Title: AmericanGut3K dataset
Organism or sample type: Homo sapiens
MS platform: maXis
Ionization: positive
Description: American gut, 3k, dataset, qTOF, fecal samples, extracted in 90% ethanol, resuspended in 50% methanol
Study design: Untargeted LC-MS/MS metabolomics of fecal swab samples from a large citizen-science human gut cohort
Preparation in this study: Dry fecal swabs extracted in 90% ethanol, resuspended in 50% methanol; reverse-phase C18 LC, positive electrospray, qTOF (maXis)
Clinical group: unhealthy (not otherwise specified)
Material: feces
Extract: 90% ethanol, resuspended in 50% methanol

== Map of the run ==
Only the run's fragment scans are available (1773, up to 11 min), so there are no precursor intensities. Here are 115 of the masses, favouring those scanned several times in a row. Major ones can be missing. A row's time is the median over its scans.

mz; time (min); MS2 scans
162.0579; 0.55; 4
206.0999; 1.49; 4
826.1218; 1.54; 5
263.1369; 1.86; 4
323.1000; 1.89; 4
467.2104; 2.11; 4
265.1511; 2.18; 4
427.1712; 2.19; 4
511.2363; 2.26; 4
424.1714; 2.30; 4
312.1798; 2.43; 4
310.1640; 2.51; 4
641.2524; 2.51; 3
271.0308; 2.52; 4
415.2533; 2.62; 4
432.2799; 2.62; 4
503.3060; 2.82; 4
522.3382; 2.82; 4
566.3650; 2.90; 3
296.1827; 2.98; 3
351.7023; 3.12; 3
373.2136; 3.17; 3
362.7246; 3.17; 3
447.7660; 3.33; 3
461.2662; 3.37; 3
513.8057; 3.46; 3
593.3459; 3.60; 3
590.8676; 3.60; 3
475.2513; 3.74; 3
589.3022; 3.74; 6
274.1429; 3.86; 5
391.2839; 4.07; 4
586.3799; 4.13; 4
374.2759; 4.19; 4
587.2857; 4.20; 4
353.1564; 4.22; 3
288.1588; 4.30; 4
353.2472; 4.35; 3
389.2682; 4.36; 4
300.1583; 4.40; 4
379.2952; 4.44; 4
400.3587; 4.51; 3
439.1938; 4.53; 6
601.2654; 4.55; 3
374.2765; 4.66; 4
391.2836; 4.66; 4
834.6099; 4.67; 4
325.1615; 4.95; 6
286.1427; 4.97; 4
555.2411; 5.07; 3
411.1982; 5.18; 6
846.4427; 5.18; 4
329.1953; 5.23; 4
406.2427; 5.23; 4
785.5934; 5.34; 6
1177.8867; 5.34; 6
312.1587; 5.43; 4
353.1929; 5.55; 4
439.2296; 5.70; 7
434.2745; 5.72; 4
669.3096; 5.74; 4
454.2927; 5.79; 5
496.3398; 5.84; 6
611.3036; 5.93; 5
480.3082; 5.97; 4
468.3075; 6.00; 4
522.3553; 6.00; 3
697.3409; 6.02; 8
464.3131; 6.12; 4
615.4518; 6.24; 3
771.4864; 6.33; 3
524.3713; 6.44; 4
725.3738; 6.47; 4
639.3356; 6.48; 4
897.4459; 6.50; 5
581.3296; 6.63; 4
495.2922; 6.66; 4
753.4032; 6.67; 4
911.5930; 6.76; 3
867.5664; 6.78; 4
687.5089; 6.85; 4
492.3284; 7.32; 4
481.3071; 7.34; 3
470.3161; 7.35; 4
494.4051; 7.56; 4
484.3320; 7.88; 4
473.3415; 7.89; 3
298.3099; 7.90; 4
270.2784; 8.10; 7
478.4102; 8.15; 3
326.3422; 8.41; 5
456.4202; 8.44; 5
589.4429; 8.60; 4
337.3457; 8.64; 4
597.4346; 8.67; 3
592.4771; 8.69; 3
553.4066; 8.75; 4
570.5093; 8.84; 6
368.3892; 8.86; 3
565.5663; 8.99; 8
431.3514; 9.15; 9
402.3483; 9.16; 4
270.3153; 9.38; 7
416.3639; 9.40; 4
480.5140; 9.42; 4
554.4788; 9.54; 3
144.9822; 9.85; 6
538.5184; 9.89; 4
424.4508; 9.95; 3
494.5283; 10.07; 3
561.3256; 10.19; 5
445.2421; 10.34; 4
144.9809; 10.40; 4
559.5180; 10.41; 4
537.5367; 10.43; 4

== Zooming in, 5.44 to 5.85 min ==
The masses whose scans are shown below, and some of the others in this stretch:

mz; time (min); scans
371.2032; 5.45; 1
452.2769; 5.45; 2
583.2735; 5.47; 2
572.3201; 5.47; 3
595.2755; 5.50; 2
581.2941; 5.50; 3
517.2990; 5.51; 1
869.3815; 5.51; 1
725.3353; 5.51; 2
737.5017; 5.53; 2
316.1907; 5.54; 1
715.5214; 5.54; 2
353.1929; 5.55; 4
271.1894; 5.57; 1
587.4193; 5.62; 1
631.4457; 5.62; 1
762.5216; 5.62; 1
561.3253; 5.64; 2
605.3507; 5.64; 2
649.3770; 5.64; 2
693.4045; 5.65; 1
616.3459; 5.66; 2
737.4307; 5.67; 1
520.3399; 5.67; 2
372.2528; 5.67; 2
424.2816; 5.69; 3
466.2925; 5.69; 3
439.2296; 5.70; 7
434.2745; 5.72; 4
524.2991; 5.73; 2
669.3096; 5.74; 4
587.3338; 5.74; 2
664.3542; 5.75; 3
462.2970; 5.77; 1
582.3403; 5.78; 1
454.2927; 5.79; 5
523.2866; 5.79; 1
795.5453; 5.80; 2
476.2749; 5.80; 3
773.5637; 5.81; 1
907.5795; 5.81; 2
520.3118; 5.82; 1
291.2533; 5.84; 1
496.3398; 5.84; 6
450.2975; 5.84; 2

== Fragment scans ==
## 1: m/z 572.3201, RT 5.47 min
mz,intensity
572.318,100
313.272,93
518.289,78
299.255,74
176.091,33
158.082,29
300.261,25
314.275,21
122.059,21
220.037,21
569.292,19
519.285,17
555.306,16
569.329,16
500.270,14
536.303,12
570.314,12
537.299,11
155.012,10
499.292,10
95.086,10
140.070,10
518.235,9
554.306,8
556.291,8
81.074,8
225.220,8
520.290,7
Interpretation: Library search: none. No formula scored well. Mass differences fit 3 H2O to 518.289. Low-mass fragments fit 95.086 C7H11+.

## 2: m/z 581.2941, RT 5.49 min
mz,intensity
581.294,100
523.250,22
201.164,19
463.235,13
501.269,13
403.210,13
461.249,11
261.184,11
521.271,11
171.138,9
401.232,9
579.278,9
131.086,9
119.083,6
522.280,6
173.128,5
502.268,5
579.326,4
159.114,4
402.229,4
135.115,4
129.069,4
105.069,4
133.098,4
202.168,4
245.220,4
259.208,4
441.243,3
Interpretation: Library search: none. No formula scored well. Mass differences fit C2H4O2 to 521.271, C6H12O6 to 401.232. Low-mass fragments fit 171.138 C10H19O2+, 131.086 C10H11+, 129.069 C10H9+.

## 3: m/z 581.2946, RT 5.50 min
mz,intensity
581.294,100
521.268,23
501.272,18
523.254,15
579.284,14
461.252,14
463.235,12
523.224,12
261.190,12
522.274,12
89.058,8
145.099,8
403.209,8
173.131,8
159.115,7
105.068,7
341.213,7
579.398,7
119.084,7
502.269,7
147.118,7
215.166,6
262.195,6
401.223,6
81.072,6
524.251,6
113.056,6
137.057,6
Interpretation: Best ion formula, uncertain: C30H45O11+. This scan alone may not settle the call.

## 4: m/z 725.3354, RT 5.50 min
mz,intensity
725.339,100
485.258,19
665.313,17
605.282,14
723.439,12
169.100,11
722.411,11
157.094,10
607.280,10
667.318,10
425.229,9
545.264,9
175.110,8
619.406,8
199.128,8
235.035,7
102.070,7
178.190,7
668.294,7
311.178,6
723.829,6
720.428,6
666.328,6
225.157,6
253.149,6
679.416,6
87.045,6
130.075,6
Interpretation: Best ion formula, uncertain: C34H54NaO15+.

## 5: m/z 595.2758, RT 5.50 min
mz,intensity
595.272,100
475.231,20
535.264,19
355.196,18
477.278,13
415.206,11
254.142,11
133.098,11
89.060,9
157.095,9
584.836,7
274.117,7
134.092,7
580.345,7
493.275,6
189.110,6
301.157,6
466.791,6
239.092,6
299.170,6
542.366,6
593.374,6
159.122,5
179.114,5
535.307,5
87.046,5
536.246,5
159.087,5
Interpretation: Best ion formula, uncertain: C30H43O12+.

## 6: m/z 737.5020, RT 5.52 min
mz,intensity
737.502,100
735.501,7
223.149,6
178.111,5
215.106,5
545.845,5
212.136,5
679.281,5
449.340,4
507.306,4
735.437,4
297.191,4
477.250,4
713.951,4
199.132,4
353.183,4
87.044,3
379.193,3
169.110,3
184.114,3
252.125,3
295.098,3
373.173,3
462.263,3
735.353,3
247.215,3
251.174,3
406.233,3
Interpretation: Best ion formula, uncertain: C36H74NaO13+. Another ion of the same compound would help confirm this.

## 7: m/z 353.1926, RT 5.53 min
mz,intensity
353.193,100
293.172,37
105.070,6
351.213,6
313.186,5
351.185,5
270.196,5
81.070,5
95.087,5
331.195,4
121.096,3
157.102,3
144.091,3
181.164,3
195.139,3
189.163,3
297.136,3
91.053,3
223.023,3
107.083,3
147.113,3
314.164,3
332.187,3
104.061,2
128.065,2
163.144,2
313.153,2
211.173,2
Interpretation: Best ion formula, uncertain: C17H30NaO6+.
Fragment ions:
353.193 precursor
293.172 C15H26NaO4+
189.163 C14H21+
157.102 C12H13+
105.070 C8H9+
81.070 C6H9+

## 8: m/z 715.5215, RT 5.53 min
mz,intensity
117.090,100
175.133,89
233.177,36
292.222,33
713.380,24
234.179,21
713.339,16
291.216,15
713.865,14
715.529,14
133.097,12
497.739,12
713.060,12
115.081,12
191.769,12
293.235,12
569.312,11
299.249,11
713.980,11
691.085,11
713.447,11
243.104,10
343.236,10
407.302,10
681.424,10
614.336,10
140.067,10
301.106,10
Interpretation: Best ion formula, uncertain: C36H75O13+. Much of the strong signal is not assigned to this ion.

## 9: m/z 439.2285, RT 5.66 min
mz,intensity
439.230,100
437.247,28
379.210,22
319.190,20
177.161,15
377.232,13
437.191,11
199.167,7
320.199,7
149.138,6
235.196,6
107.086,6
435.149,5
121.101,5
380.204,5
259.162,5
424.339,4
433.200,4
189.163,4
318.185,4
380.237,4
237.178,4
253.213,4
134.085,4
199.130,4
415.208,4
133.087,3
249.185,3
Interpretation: Best ion formula, uncertain: C21H36NaO8+. This scan alone may not settle the call.

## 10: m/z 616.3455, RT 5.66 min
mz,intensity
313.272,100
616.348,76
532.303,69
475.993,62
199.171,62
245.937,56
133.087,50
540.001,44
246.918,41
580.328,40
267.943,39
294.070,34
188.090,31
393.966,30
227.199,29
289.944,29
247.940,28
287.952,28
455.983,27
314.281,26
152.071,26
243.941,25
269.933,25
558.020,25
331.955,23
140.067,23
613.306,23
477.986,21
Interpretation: Best ion formula, uncertain: C27H55NO12P+. Much of the strong signal is not assigned to this ion.

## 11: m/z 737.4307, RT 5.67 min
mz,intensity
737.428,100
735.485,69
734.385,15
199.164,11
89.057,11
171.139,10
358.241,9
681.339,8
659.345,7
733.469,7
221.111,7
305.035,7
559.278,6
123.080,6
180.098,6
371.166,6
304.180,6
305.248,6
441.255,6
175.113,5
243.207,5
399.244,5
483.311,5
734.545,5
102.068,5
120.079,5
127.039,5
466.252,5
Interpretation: The ion is C34H66NaO15+. Another ion of the same compound would help confirm this.

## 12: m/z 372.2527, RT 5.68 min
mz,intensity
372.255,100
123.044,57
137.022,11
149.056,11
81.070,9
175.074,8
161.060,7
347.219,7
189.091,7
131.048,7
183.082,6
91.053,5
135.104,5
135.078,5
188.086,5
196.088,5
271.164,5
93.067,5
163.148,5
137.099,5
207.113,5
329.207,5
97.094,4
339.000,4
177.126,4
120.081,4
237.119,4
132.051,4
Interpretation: Best ion formula, uncertain: C23H34NO3+.
Fragment ions:
372.255 precursor
189.091 C12H13O2+
177.126 C12H17O+
175.074 C11H11O2+
163.148 C12H19+
161.060 C10H9O2+
137.022 C7H5O3+
131.048 C9H7O+
123.044 C7H7O2+
120.081 C8H10N+
91.053 C7H7+
81.070 C6H9+

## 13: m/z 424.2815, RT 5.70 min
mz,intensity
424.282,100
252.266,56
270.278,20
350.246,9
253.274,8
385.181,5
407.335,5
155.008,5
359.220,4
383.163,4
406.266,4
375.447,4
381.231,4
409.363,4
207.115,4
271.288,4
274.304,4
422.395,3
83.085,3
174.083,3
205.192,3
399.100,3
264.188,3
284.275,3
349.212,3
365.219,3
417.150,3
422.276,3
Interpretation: Best ion formula, uncertain: C20H43NO6P+.
Fragment ions:
424.282 precursor
350.246 C17H37NO4P+
349.212 C17H34O5P+
270.278 C17H36NO+
252.266 C17H34N+
83.085 C6H11+

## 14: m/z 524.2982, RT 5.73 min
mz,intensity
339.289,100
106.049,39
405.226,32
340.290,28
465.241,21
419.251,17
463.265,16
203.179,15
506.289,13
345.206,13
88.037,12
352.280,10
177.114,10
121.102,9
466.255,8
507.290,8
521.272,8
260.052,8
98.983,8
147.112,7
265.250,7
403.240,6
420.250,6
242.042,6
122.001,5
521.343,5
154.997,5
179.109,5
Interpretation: Tentatively the lipid LPS 18:1 (C24H46NO9P, [M+H]+).
Fragment ions:
506.289 C24H45NO8P+
466.255 C21H41NO8P+
420.250 C20H39NO6P+
345.206 C21H29O4+
339.289 C21H39O3+
265.250 C18H33O+
203.179 C15H23+
121.102 C9H13+
106.049 C3H8NO3+
98.983 H4O4P+

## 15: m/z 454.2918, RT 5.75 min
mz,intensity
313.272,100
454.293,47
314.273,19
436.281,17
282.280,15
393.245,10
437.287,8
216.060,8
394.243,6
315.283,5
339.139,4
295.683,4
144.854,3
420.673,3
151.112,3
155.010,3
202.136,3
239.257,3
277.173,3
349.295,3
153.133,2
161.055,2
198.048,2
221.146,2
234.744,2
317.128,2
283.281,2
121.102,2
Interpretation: LPE 16:0, C21H44NO7P, [M+H]+; lysophosphatidylethanolamine by its class-specific fragments.
Fragment ions:
454.293 precursor
436.281 C21H43NO6P+
313.272 C19H37O3+
282.280 C18H36NO+

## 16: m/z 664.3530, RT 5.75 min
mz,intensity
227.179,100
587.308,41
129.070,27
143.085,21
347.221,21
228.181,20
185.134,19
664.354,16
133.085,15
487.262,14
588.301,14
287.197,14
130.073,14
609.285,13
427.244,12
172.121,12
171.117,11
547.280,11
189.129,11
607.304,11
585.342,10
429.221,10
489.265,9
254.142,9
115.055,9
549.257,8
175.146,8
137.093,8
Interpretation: Best ion formula, uncertain: C31H54NO14+. Another ion of the same compound would help confirm this.
Fragment ions:
664.354 precursor
588.301 C28H46NO12+
587.308 C29H47O12+
489.265 C24H41O10+
347.221 C21H31O4+
287.197 C19H27O2+
227.179 C17H23+
175.146 C13H19+
171.117 C13H15+
143.085 C11H11+
133.085 C6H13O3+
129.070 C10H9+

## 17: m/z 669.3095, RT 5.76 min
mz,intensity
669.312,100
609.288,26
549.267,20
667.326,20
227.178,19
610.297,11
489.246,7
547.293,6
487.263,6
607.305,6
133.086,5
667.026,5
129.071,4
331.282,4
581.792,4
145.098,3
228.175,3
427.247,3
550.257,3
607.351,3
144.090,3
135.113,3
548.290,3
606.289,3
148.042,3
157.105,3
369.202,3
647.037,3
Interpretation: Best ion formula, uncertain: C31H50NaO14+.
Fragment ions:
669.312 precursor
607.305 C30H48NaO11+
547.293 C23H47O14+
489.246 C25H38NaO8+
487.263 C26H40NaO7+
427.247 C24H36NaO5+
369.202 C21H30NaO4+
331.282 C19H39O4+
133.086 C6H13O3+
129.071 C10H9+

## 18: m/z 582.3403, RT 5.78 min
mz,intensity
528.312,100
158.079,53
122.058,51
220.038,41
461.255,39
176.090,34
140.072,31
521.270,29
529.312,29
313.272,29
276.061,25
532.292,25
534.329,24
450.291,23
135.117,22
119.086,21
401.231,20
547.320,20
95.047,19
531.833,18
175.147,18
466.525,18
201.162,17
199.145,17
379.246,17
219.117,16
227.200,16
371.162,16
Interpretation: Best ion formula, uncertain: C27H53NO10P+. This scan alone may not settle the call.
Fragment ions:
313.272 C19H37O3+
276.061 C10H15NO6P+
227.200 C14H27O2+
219.117 C17H15+
201.162 C15H21+
176.090 C7H14NO4+
175.147 C13H19+
135.117 C10H15+

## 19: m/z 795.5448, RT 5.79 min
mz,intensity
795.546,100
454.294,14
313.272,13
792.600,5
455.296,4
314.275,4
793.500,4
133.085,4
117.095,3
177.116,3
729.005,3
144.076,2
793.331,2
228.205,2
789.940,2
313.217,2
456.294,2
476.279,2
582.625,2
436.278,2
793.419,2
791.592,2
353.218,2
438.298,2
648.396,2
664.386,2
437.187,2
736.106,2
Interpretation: Best ion formula, uncertain: C39H80NaO14+. Another ion of the same compound would help confirm this.

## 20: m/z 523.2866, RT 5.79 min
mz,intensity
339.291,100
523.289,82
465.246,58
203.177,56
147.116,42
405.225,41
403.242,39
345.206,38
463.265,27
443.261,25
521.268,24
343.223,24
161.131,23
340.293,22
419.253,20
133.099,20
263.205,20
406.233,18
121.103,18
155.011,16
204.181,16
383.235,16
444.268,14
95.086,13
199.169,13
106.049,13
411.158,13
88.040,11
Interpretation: Best ion formula, uncertain: C26H44NaO9+. This scan alone may not settle the call.
Fragment ions:
523.289 precursor
463.265 C24H40NaO7+
411.158 C18H28NaO9+
403.242 C22H36NaO5+
343.223 C20H32NaO3+
199.169 C12H23O2+
161.131 C12H17+
147.116 C11H15+
95.086 C7H11+

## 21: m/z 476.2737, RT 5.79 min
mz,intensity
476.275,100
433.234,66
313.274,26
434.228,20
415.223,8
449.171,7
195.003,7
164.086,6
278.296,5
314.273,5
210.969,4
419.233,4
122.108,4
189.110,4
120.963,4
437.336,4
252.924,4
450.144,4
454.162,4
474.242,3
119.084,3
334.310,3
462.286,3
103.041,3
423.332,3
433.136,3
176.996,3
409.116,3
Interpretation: Elutes with scan 15, and together they fit one molecule, C21H44NO7P, as [M+H]+ there and [M+Na]+ here. That would make the ion C21H44NNaO7P+.

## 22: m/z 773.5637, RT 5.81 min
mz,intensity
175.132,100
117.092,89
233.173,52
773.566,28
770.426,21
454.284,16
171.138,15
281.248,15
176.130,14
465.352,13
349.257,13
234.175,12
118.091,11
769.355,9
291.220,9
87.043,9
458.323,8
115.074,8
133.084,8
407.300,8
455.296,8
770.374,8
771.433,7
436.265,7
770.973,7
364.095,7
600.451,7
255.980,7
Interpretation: Tentatively CC(O)COC(C)COC(C)COC(C)COC(C)COC(C)COC(C)COC(C)COC(C)COC(C)COC(C)COC(C)COC(C)CO (C39H80O14, [M+H]+). This scan alone may not settle the call.
Structure candidates for C39H80O14 [M+H]+, most likely first:
CC(O)COC(C)COC(C)COC(C)COC(C)COC(C)COC(C)COC(C)COC(C)COC(C)COC(C)COC(C)COC(C)CO: 0.66
something else: 0.34
Fragment ions:
773.566 precursor
407.300 C21H43O7+
349.257 C18H37O6+
281.248 C18H33O2+
233.173 C12H25O4+
175.132 C9H19O3+
171.138 C10H19O2+
133.084 C6H13O3+
115.074 C6H11O2+
87.043 C4H7O2+

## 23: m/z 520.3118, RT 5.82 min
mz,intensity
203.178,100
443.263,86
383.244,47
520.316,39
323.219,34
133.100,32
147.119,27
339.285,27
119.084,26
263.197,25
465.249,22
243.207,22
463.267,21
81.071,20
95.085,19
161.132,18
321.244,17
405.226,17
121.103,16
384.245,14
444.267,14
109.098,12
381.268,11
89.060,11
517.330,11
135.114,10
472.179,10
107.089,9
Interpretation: The ion is C25H46NO10+. This scan alone may not settle the call.
Fragment ions:
443.263 C23H39O8+
405.226 C23H33O6+
323.219 C19H31O4+
203.178 C15H23+
161.132 C12H17+
133.100 C10H13+
119.084 C9H11+
95.085 C7H11+
89.060 C4H9O2+

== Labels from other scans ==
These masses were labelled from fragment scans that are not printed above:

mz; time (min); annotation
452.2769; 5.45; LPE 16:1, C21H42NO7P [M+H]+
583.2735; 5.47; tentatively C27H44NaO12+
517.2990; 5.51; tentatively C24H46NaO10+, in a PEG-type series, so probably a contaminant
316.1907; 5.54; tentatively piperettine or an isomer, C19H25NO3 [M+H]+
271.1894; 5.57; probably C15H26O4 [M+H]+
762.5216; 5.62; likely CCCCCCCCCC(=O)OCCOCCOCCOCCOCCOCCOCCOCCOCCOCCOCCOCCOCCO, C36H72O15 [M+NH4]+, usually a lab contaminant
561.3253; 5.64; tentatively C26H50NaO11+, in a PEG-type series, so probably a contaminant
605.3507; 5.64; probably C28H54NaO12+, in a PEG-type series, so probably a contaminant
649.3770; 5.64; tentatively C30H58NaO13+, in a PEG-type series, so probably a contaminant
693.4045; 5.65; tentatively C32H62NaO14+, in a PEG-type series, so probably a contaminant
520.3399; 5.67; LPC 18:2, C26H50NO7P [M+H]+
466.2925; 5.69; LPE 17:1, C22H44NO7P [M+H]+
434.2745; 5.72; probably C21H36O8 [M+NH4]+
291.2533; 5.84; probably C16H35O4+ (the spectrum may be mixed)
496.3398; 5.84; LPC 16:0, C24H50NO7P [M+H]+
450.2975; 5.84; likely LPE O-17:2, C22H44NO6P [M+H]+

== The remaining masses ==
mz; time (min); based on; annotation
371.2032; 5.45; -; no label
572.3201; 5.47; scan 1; no label
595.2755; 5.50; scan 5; tentatively C30H43O12+
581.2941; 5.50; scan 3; tentatively C30H45O11+
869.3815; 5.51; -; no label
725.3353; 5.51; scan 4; tentatively C34H54NaO15+
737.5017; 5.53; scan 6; tentatively C36H74NaO13+
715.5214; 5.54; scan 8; tentatively C36H75O13+ (the spectrum may be mixed)
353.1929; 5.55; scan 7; tentatively C17H30NaO6+
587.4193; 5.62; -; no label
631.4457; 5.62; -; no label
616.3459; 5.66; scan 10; tentatively C27H55NO12P+ (the spectrum may be mixed)
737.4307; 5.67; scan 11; probably C34H66NaO15+, in a PEG-type series, so probably a contaminant
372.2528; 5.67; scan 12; tentatively C23H34NO3+
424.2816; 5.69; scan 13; tentatively C20H43NO6P+
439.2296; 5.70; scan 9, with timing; probably [M+Na]+ of the molecule that gives 434.2745 (C21H36O8)
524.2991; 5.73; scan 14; tentatively LPS 18:1, C24H46NO9P [M+H]+
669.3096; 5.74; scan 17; tentatively C31H50NaO14+
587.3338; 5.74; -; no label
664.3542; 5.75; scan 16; tentatively C31H54NO14+
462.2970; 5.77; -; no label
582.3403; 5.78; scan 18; tentatively C27H53NO10P+
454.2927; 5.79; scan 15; LPE 16:0, C21H44NO7P [M+H]+
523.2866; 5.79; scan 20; tentatively C26H44NaO9+
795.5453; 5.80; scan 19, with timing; probably [M+Na]+ of the molecule that gives 773.5637 (C39H80O14), usually a lab contaminant
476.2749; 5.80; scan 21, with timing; probably [M+Na]+ of the molecule that gives 454.2927 (LPE 16:0)
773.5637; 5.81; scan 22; tentatively CC(O)COC(C)COC(C)COC(C)COC(C)COC(C)COC(C)COC(C)COC(C)COC(C)COC(C)COC(C)COC(C)CO, C39H80O14 [M+H]+, usually a lab contaminant
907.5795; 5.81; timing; probably [2M+H]+ of the molecule that gives 454.2927 (LPE 16:0)
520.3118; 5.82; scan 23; probably C25H46NO10+

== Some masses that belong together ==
- At 5.72 min, 2 masses probably come from one molecule, C21H36O8: 434.2745 [M+NH4]+ and 439.2296 [M+Na]+.
- At 5.79 min, 3 masses probably come from one molecule, LPE 16:0 (C21H44NO7P): 454.2927 [M+H]+, 476.2749 [M+Na]+ and 907.5795 [2M+H]+.
- At 5.81 min, 2 masses probably come from one molecule, tentatively CC(O)COC(C)COC(C)COC(C)COC(C)COC(C)COC(C)COC(C)COC(C)COC(C)COC(C)COC(C)COC(C)CO (C39H80O14), usually a lab contaminant: 773.5637 [M+H]+ and 795.5453 [M+Na]+.